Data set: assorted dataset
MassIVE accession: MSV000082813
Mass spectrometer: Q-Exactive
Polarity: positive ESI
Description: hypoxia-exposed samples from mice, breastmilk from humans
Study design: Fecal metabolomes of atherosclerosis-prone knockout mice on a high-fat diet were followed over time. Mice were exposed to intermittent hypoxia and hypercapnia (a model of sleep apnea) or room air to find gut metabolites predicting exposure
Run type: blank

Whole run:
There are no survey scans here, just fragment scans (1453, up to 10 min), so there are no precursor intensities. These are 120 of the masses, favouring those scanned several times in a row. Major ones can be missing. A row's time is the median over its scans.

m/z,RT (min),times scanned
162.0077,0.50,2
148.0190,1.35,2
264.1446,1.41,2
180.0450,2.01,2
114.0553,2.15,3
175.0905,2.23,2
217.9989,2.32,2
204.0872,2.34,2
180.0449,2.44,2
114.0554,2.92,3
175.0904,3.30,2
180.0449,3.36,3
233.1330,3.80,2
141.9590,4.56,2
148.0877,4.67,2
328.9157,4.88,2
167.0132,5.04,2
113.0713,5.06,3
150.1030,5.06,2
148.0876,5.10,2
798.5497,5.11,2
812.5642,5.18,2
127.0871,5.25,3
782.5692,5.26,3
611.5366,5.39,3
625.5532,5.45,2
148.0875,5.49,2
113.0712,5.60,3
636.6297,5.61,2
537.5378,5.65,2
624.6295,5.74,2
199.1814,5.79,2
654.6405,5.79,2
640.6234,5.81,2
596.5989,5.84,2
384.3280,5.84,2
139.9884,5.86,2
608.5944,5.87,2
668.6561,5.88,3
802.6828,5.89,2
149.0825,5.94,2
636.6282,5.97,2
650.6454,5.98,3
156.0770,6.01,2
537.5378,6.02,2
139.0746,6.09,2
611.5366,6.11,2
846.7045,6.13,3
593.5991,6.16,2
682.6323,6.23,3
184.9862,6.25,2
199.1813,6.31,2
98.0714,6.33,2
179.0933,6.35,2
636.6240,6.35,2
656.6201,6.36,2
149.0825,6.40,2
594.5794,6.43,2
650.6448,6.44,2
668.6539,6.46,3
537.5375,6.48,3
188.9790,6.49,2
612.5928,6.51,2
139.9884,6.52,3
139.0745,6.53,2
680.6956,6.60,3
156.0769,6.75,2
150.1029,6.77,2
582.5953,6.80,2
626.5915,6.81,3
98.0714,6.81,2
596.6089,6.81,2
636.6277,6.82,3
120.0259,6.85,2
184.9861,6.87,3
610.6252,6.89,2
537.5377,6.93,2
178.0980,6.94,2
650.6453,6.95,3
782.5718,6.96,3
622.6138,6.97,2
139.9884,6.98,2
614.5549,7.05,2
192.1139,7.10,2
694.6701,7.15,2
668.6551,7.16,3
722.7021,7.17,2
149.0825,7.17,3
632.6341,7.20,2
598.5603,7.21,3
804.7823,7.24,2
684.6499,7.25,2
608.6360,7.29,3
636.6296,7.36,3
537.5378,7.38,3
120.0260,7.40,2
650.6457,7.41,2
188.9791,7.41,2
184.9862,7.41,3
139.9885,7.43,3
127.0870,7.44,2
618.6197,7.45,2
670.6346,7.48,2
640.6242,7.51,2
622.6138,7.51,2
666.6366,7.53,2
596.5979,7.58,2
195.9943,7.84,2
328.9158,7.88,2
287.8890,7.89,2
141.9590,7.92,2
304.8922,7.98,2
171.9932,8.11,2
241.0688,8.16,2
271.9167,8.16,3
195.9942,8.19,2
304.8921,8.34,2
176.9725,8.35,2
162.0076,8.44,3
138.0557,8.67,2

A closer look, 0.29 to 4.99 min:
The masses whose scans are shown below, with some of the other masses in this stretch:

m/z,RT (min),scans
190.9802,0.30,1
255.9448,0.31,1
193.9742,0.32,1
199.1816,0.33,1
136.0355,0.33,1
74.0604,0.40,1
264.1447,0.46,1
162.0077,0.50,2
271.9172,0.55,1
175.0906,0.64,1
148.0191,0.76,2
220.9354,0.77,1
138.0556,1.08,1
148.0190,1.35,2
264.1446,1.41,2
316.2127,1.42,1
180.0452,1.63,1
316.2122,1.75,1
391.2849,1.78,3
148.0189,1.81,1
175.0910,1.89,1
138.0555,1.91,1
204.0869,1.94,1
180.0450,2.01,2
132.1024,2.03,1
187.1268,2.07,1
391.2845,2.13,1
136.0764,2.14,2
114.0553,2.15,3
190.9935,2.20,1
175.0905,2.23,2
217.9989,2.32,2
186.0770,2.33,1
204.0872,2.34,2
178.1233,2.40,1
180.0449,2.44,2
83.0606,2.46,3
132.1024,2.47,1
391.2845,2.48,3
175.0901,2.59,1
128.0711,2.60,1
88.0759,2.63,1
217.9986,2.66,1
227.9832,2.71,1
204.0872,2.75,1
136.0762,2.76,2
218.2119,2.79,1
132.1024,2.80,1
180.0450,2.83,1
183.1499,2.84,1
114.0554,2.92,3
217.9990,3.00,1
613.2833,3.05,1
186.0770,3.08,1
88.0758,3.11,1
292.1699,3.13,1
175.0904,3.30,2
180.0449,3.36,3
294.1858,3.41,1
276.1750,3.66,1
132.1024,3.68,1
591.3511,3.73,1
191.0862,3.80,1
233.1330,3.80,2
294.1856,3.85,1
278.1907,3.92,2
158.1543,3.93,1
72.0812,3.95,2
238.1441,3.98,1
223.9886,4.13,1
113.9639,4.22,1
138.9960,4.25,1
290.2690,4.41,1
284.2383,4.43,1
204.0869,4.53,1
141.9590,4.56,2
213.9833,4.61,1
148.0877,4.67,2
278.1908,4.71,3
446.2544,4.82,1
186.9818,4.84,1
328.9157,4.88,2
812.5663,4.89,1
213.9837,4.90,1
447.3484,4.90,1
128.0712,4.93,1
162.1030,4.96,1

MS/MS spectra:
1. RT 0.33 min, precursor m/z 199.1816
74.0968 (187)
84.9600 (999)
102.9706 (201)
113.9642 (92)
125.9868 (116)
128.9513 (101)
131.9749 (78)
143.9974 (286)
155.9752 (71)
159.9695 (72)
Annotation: Ion formula probably C11H23N2O+. This spectrum alone may not be enough to confirm it. Much of the strong signal is not assigned to this ion.

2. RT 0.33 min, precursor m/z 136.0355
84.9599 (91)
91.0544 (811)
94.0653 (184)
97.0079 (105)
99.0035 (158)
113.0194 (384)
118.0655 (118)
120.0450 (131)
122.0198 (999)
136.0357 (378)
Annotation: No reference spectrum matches. Formula: undetermined. Low-mass fragments fit 91.0544 C7H7+. Possible markers: 91.0544 (benzyl or tropylium).

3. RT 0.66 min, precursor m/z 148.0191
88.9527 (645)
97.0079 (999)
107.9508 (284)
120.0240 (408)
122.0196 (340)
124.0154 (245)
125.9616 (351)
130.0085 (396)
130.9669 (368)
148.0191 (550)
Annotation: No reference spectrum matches. Formula: undetermined. Losses from the precursor: H2O to 130.0085, CO to 120.0240.

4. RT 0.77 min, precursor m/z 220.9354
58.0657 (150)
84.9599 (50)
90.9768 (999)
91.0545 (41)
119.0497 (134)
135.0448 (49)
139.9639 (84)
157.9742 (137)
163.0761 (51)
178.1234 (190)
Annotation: Reads as inorganic or metal-containing ion. (p = 0.80)

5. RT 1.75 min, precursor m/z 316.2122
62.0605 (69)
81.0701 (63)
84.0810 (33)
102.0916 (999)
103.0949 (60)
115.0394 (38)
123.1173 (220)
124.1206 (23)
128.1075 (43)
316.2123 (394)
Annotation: C16H30NO5+; most likely C16H29NO5 as [M+H]+. No structure assigned. (p = 0.91). Likely class: Fatty Acyls.
Peak formulas, by exact mass: m/z 62.0605 C2H8NO+ | m/z 81.0701 C6H9+ | m/z 102.0916 C5H12NO+ | m/z 123.1173 C9H15+ | m/z 128.1075 C7H14NO+ | m/z 316.2123 C16H30NO5+ (precursor)
Chance of each structure for C16H29NO5 [M+H]+: COC(=O)CCC(=O)OCCN1C(C)(C)CC(O)CC1(C)C (0.11) | CC1(C)CC(OC(=O)CCCC(=O)O)CC(C)(C)N1CCO (in silico) (0.03) | COC(=O)CCC(=O)OC1CC(C)(C)N(CCO)C(C)(C)C1 (in silico) (0.03) | other (0.83)

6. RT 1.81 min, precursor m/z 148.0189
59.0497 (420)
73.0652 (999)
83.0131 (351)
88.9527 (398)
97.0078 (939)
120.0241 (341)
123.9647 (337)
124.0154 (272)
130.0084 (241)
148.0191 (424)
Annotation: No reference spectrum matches. Formula: undetermined. Losses from the precursor: H2O to 130.0084, CO to 120.0241.

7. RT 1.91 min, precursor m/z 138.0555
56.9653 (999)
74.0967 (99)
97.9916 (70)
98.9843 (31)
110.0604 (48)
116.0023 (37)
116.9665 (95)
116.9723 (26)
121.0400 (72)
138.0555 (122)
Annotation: Ion formula probably C7H8NO2+. Possibly formed in the source. Much of the strong signal is not assigned to this ion.

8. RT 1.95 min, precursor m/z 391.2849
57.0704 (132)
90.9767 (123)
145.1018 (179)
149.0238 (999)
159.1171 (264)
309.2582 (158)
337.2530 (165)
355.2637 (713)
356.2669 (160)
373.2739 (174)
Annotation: Composition C24H39O4+; not identified further. (p = 1.00). Likely class: Steroids and steroid derivatives.
Peak formulas, by exact mass: m/z 57.0704 C4H9+ | m/z 145.1018 C11H13+ | m/z 149.0238 C8H5O3+ | m/z 159.1171 C12H15+ | m/z 309.2582 C23H33+ | m/z 337.2530 C24H33O+ (loss of 3 H2O) | m/z 355.2637 C24H35O2+ (loss of 2 H2O) | m/z 373.2739 C24H37O3+ (loss of H2O)

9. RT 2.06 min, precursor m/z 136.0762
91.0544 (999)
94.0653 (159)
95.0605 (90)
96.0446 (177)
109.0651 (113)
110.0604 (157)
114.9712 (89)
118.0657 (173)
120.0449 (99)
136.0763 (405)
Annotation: Composition C8H10NO+; not identified further. (p = 0.99).
Peak formulas, by exact mass: m/z 91.0544 C7H7+ (loss of CH3NO) | m/z 94.0653 C6H8N+ (loss of C2H2O) | m/z 96.0446 C5H6NO+ (loss of C3H4) | m/z 109.0651 C7H9O+ (loss of HCN) | m/z 110.0604 C6H8NO+ (loss of C2H2) | m/z 118.0657 C8H8N+ (loss of H2O) | m/z 120.0449 C7H6NO+ (loss of CH4) | m/z 136.0763 C8H10NO+ (precursor)

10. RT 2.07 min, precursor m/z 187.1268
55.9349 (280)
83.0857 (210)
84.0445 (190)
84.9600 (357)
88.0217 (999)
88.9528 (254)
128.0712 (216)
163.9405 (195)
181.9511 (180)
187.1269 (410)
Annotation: Ion formula probably C9H19N2S+. This spectrum alone may not be enough to confirm it. Much of the strong signal is not assigned to this ion.

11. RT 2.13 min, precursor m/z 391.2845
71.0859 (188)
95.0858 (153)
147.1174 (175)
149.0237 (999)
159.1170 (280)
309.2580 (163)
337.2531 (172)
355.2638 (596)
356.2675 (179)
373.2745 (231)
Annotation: Composition C24H39O4+; not identified further. (p = 1.00). Likely class: Steroids and steroid derivatives.
Peak formulas, by exact mass: m/z 71.0859 C5H11+ | m/z 95.0858 C7H11+ | m/z 147.1174 C11H15+ | m/z 149.0237 C8H5O3+ | m/z 159.1170 C12H15+ | m/z 309.2580 C23H33+ | m/z 337.2531 C24H33O+ (loss of 3 H2O) | m/z 355.2638 C24H35O2+ (loss of 2 H2O) | m/z 373.2745 C24H37O3+ (loss of H2O)

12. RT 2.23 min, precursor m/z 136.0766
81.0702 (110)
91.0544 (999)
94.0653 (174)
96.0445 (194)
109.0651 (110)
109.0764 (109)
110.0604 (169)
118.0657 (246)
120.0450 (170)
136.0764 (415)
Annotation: Composition C8H10NO+; not identified further. (p = 0.99).
Peak formulas, by exact mass: m/z 81.0702 C6H9+ (loss of C2HNO) | m/z 91.0544 C7H7+ (loss of CH3NO) | m/z 94.0653 C6H8N+ (loss of C2H2O) | m/z 96.0445 C5H6NO+ (loss of C3H4) | m/z 109.0651 C7H9O+ (loss of HCN) | m/z 110.0604 C6H8NO+ (loss of C2H2) | m/z 118.0657 C8H8N+ (loss of H2O) | m/z 120.0450 C7H6NO+ (loss of CH4) | m/z 136.0764 C8H10NO+ (precursor)

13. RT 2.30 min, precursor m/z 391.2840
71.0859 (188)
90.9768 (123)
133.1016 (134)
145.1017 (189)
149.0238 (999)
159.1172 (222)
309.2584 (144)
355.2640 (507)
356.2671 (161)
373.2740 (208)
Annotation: Composition C24H39O4+; not identified further. (p = 1.00). Likely class: Steroids and steroid derivatives.
Peak formulas, by exact mass: m/z 71.0859 C5H11+ | m/z 133.1016 C10H13+ | m/z 145.1017 C11H13+ | m/z 149.0238 C8H5O3+ | m/z 159.1172 C12H15+ | m/z 309.2584 C23H33+ | m/z 355.2640 C24H35O2+ (loss of 2 H2O) | m/z 373.2740 C24H37O3+ (loss of H2O)

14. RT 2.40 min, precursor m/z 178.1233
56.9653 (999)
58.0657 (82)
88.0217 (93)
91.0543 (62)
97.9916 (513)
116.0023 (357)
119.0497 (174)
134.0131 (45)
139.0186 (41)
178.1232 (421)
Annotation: Ion formula probably C11H16NO+. This spectrum alone may not be enough to confirm it. Much of the strong signal is not assigned to this ion.

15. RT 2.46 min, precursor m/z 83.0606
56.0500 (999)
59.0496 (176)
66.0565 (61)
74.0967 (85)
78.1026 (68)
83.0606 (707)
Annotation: C4H7N2+; most likely C4H6N2 as [M+H]+. No structure assigned. (p = 0.99). Likely class: Azoles.
Peak formulas, by exact mass: m/z 56.0500 C3H6N+ (loss of HCN) | m/z 83.0606 C4H7N2+ (precursor)
Chance of each structure for C4H6N2 [M+H]+: Fomepizole, Cc1cn[nH]c1 (0.48) | 1-Methylimidazole, Cn1ccnc1 (0.10) | 4-methylimidazole, Cc1cnc[nH]1 (0.06) | other (0.36)

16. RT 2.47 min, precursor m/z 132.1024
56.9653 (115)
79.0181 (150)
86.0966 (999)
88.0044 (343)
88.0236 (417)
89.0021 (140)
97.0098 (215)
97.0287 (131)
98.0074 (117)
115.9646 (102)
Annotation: C6H14NO2+; most likely C6H13NO2 as [M+H]+. No structure assigned. Much of the strong signal is not assigned to this ion.

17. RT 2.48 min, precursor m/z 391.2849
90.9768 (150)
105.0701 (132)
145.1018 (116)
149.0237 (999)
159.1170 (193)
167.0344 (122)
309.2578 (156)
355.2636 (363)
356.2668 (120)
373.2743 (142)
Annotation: Composition C24H39O4+; not identified further. (p = 1.00). Likely class: Steroids and steroid derivatives.
Peak formulas, by exact mass: m/z 105.0701 C8H9+ | m/z 145.1018 C11H13+ | m/z 149.0237 C8H5O3+ | m/z 159.1170 C12H15+ | m/z 167.0344 C8H7O4+ | m/z 309.2578 C23H33+ | m/z 355.2636 C24H35O2+ (loss of 2 H2O) | m/z 373.2743 C24H37O3+ (loss of H2O)

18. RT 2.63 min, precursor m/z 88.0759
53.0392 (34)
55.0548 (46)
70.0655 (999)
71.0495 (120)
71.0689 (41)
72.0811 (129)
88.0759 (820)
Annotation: Composition C4H10NO+; not identified further. (p = 1.00).
Peak formulas, by exact mass: m/z 70.0655 C4H8N+ (loss of H2O) | m/z 71.0495 C4H7O+ (loss of NH3) | m/z 88.0759 C4H10NO+ (precursor)

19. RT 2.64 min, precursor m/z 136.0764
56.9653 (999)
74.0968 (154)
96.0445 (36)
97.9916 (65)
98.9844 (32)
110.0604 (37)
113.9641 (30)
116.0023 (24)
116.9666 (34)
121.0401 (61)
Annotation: Composition C8H10NO+; not identified further. This scan alone may not settle the call. Much of the strong signal is not assigned to this ion.

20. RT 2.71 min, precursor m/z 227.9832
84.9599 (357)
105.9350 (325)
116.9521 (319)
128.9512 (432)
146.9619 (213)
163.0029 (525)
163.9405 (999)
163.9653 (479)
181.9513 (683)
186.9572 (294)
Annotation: Reads as inorganic or metal-containing ion. (p = 0.80)

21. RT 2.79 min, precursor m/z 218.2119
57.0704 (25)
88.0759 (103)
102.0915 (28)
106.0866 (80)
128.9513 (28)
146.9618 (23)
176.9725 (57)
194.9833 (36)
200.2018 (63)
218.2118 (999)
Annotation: Composition C12H28NO2+; not identified further. (p = 1.00). Likely class: Fatty Acyls.
Peak formulas, by exact mass: m/z 57.0704 C4H9+ | m/z 200.2018 C12H26NO+ (loss of H2O) | m/z 218.2118 C12H28NO2+ (precursor)

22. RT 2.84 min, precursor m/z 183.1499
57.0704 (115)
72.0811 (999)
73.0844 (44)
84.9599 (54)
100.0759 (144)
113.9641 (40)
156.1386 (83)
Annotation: Composition C10H19N2O+; not identified further. (p = 1.00).
Peak formulas, by exact mass: m/z 57.0704 C4H9+ | m/z 72.0811 C4H10N+ | m/z 100.0759 C5H10NO+ (loss of C5H9N) | m/z 156.1386 C9H18NO+ (loss of HCN)

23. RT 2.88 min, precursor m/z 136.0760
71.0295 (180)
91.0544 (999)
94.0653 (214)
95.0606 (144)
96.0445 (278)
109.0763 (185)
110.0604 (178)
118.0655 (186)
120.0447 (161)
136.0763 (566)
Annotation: Composition C8H10NO+; not identified further. (p = 0.94).
Peak formulas, by exact mass: m/z 91.0544 C7H7+ (loss of CH3NO) | m/z 94.0653 C6H8N+ (loss of C2H2O) | m/z 96.0445 C5H6NO+ (loss of C3H4) | m/z 110.0604 C6H8NO+ (loss of C2H2) | m/z 118.0655 C8H8N+ (loss of H2O) | m/z 120.0447 C7H6NO+ (loss of CH4) | m/z 136.0763 C8H10NO+ (precursor)

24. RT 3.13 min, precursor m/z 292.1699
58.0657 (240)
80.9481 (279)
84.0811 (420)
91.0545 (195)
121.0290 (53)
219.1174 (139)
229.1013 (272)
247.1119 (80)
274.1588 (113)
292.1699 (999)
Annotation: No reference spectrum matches. Formula: undetermined. Losses from the precursor: H2O to 274.1588, C2H7N to 247.1119. Low-mass fragments fit 91.0545 C7H7+, 84.0811 C5H10N+, 58.0657 C3H8N+. Possible markers: 91.0545 (benzyl or tropylium), 84.0811 (lysine or pipecolate immonium).

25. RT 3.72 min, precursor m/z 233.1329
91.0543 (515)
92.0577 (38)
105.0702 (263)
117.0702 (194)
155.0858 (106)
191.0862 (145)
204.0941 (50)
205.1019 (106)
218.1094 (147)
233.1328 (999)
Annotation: Composition C18H17+; not identified further. (p = 1.00).
Peak formulas, by exact mass: m/z 91.0543 C7H7+ | m/z 105.0702 C8H9+ | m/z 117.0702 C9H9+ | m/z 155.0858 C12H11+ (loss of C6H6) | m/z 191.0862 C15H11+ (loss of C3H6) | m/z 205.1019 C16H13+ (loss of C2H4) | m/z 218.1094 C17H14+• | m/z 233.1328 C18H17+ (precursor)

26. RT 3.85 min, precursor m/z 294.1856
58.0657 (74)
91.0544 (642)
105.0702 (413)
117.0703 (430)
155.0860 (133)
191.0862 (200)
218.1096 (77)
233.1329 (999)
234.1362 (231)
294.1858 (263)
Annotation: Composition C20H24NO+; not identified further. (p = 1.00). Likely class: Dibenzocycloheptenes.
Peak formulas, by exact mass: m/z 58.0657 C3H8N+ | m/z 91.0544 C7H7+ | m/z 105.0702 C8H9+ | m/z 117.0703 C9H9+ | m/z 155.0860 C12H11+ | m/z 191.0862 C15H11+ | m/z 233.1329 C18H17+ (loss of C2H7NO) | m/z 294.1858 C20H24NO+ (precursor)

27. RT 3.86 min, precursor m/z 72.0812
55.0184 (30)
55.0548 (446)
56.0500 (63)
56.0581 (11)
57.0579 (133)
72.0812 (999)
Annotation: C4H10N+; most likely C4H9N as [M+H]+. No structure assigned. (p = 0.87).
Peak formulas, by exact mass: m/z 55.0548 C4H7+ (loss of NH3) | m/z 56.0500 C3H6N+ (loss of CH4) | m/z 72.0812 C4H10N+ (precursor)

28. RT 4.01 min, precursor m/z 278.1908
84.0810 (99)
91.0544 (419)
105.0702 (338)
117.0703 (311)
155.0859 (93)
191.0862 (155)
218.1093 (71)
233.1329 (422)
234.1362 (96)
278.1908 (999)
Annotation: Amitriptyline, C20H23N, [M+H]+, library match (level 2). SMILES CN(C)CCC=C1c2ccccc2CCc2ccccc21. (Benzenoids / Dibenzocycloheptenes).
Peak formulas, by exact mass: m/z 84.0810 C5H10N+ | m/z 91.0544 C7H7+ benzyl/tropylium | m/z 105.0702 C8H9+ | m/z 117.0703 C9H9+ | m/z 155.0859 C12H11+ | m/z 191.0862 C15H11+ (loss of C5H13N) | m/z 218.1093 C17H14+• | m/z 233.1329 C18H17+ (loss of C2H7N) | m/z 278.1908 C20H24N+ (precursor)

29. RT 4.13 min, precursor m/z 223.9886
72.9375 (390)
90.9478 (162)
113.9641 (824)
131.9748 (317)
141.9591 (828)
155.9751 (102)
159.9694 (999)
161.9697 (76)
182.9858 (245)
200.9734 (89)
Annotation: Reads as inorganic or metal-containing ion. (p = 0.80)

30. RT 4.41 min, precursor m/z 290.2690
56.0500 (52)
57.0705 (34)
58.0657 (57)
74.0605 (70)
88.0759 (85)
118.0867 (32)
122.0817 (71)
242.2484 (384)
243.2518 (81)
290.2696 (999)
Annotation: C16H36NO3+; most likely C16H35NO3 as [M+H]+. No structure assigned. (p = 0.90). Likely class: Organonitrogen compounds.
Peak formulas, by exact mass: m/z 56.0500 C3H6N+ | m/z 57.0705 C4H9+ | m/z 58.0657 C3H8N+ | m/z 74.0605 C3H8NO+ | m/z 88.0759 C4H10NO+ | m/z 118.0867 C5H12NO2+ | m/z 122.0817 C4H12NO3+ | m/z 242.2484 C15H32NO+ (loss of CH4O2) | m/z 290.2696 C16H36NO3+ (precursor)
Chance of each structure for C16H35NO3 [M+H]+: N,N-bis(2-hydroxyethyl)dodecan-1-amine oxide, CCCCCCCCCCCC[N+]([O-])(CCO)CCO (0.49) | other (0.51)

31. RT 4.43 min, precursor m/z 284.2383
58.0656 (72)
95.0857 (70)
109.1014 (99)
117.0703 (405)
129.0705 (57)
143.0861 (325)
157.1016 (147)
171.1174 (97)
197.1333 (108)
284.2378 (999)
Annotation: C20H30N+; most likely C20H29N as [M+H]+. No structure assigned. (p = 0.90).
Peak formulas, by exact mass: m/z 58.0656 C3H8N+ | m/z 95.0857 C7H11+ | m/z 109.1014 C8H13+ | m/z 117.0703 C9H9+ | m/z 129.0705 C10H9+ | m/z 143.0861 C11H11+ | m/z 157.1016 C12H13+ | m/z 171.1174 C13H15+ | m/z 197.1333 C15H17+ (loss of C5H13N) | m/z 284.2378 C20H30N+ (precursor)
Chance of each structure for C20H29N [M+H]+: CN(C)CCC=C1c2ccccc2CCC2CCCCC12 (0.28) | other (0.72)

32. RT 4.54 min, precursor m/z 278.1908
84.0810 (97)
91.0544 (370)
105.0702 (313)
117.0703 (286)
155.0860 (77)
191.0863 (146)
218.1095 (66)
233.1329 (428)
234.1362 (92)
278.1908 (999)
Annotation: Composition C20H24N+; not identified further. (p = 1.00). Likely class: Dibenzocycloheptenes.
Peak formulas, by exact mass: m/z 84.0810 C5H10N+ | m/z 91.0544 C7H7+ | m/z 105.0702 C8H9+ | m/z 117.0703 C9H9+ | m/z 155.0860 C12H11+ | m/z 191.0863 C15H11+ (loss of C5H13N) | m/z 218.1095 C17H14+• | m/z 233.1329 C18H17+ (loss of C2H7N) | m/z 278.1908 C20H24N+ (precursor)

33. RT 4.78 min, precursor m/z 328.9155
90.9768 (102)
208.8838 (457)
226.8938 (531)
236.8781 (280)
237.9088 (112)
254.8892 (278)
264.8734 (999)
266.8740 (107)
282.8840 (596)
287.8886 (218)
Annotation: Reads as inorganic or metal-containing ion. (p = 0.80)

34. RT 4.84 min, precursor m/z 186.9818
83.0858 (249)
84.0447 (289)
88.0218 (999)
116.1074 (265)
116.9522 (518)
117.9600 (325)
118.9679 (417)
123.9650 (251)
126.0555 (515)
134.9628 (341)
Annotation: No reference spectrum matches. Formula: undetermined.

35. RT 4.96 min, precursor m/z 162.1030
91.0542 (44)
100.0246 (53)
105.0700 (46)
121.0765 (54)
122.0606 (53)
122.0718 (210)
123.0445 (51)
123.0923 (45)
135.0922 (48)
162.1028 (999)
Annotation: C9H12N3+; most likely C9H11N3 as [M+H]+. No structure assigned. (p = 0.90).
Peak formulas, by exact mass: m/z 91.0542 C7H7+ (loss of C2H5N3) | m/z 105.0700 C8H9+ (loss of CH3N3) | m/z 121.0765 C7H9N2+ (loss of C2H3N) | m/z 122.0718 C6H8N3+ (loss of C3H4) | m/z 123.0923 C7H11N2+ (loss of C2HN) | m/z 135.0922 C8H11N2+ (loss of HCN) | m/z 162.1028 C9H12N3+ (precursor)

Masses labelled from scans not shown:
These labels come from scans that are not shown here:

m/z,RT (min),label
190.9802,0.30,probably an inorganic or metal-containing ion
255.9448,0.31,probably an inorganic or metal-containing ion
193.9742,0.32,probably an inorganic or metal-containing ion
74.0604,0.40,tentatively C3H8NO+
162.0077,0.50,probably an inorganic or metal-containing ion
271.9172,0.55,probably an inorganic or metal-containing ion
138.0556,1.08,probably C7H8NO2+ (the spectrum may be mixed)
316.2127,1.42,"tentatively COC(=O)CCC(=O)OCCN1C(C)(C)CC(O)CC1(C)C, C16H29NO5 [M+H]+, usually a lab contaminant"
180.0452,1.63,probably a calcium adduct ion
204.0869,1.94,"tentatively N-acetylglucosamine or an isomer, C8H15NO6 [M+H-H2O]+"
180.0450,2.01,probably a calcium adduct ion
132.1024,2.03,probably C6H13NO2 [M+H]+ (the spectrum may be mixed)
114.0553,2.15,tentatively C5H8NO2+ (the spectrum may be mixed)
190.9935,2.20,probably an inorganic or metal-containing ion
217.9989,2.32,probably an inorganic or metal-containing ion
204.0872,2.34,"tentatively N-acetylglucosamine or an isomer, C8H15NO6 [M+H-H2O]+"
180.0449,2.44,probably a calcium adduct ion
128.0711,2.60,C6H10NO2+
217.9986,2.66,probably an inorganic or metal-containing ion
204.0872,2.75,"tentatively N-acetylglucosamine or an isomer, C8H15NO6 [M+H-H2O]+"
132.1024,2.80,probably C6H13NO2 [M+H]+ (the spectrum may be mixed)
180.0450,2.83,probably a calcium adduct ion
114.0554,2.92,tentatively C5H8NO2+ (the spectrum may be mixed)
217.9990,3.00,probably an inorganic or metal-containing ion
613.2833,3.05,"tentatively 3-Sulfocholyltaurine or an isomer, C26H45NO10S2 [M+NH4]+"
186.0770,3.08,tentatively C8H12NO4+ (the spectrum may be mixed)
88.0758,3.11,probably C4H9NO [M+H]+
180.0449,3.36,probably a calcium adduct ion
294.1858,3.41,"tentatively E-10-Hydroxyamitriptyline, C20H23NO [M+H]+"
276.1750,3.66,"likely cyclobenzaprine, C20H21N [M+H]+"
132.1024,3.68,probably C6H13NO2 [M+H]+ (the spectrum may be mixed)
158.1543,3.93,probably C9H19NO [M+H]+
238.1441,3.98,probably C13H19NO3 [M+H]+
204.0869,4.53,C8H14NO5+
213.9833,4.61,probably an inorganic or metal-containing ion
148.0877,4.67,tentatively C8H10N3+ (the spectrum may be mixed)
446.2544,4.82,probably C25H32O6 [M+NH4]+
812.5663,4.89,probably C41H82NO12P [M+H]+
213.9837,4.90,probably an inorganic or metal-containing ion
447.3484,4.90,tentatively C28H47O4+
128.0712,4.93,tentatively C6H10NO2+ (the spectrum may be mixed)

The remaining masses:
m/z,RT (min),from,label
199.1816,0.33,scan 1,tentatively C11H23N2O+ (the spectrum may be mixed)
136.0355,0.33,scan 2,unknown
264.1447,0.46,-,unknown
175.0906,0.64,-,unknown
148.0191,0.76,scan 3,unknown
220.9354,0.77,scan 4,probably an inorganic or metal-containing ion
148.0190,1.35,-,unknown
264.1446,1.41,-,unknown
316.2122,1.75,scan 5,probably C16H29NO5 [M+H]+
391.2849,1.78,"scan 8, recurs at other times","C24H39O4+ (perhaps background, or a peak's tail)"
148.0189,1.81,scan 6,unknown
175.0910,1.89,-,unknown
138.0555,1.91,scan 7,tentatively C7H8NO2+ (the spectrum may be mixed)
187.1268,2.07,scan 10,tentatively C9H19N2S+ (the spectrum may be mixed)
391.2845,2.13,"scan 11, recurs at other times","C24H39O4+ (perhaps background, or a peak's tail)"
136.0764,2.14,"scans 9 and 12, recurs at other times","C8H10NO+ (perhaps background, or a peak's tail)"
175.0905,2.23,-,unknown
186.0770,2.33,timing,probably [M+H-2H2O]+ of the molecule that gives 204.0872 (tentatively N-acetylglucosamine or an isomer)
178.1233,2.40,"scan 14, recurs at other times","tentatively C11H16NO+ (the spectrum may be mixed) (perhaps background, or a peak's tail)"
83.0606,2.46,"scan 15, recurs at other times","probably C4H6N2 [M+H]+ (perhaps background, or a peak's tail)"
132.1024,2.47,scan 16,probably C6H13NO2 [M+H]+ (the spectrum may be mixed)
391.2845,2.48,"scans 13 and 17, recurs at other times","C24H39O4+ (perhaps background, or a peak's tail)"
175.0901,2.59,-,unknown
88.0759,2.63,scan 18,C4H10NO+
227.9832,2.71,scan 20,probably an inorganic or metal-containing ion
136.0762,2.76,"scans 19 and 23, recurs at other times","probably C8H10NO+ (the spectrum may be mixed) (perhaps background, or a peak's tail)"
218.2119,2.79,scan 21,C12H28NO2+
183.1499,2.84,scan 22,C10H19N2O+
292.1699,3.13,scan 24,unknown
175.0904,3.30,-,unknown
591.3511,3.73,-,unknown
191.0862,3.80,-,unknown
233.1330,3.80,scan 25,C18H17+
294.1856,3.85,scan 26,C20H24NO+
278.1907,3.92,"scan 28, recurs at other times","putatively Amitriptyline, C20H23N [M+H]+ (perhaps background, or a peak's tail)"
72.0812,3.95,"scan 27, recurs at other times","probably C4H9N [M+H]+ (perhaps background, or a peak's tail)"
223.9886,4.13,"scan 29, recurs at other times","probably an inorganic or metal-containing ion (perhaps background, or a peak's tail)"
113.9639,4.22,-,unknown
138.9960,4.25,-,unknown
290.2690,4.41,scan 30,probably C16H35NO3 [M+H]+
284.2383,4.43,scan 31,probably C20H29N [M+H]+
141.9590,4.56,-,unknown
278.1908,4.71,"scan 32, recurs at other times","C20H24N+ (perhaps background, or a peak's tail)"
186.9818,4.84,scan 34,unknown
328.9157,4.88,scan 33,probably an inorganic or metal-containing ion
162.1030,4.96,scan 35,probably C9H11N3 [M+H]+

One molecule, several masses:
- At 2.34 min, 2 masses probably come from one molecule, tentatively N-acetylglucosamine or an isomer (C8H15NO6): 204.0872 [M+H-H2O]+ and 186.0770 [M+H-2H2O]+.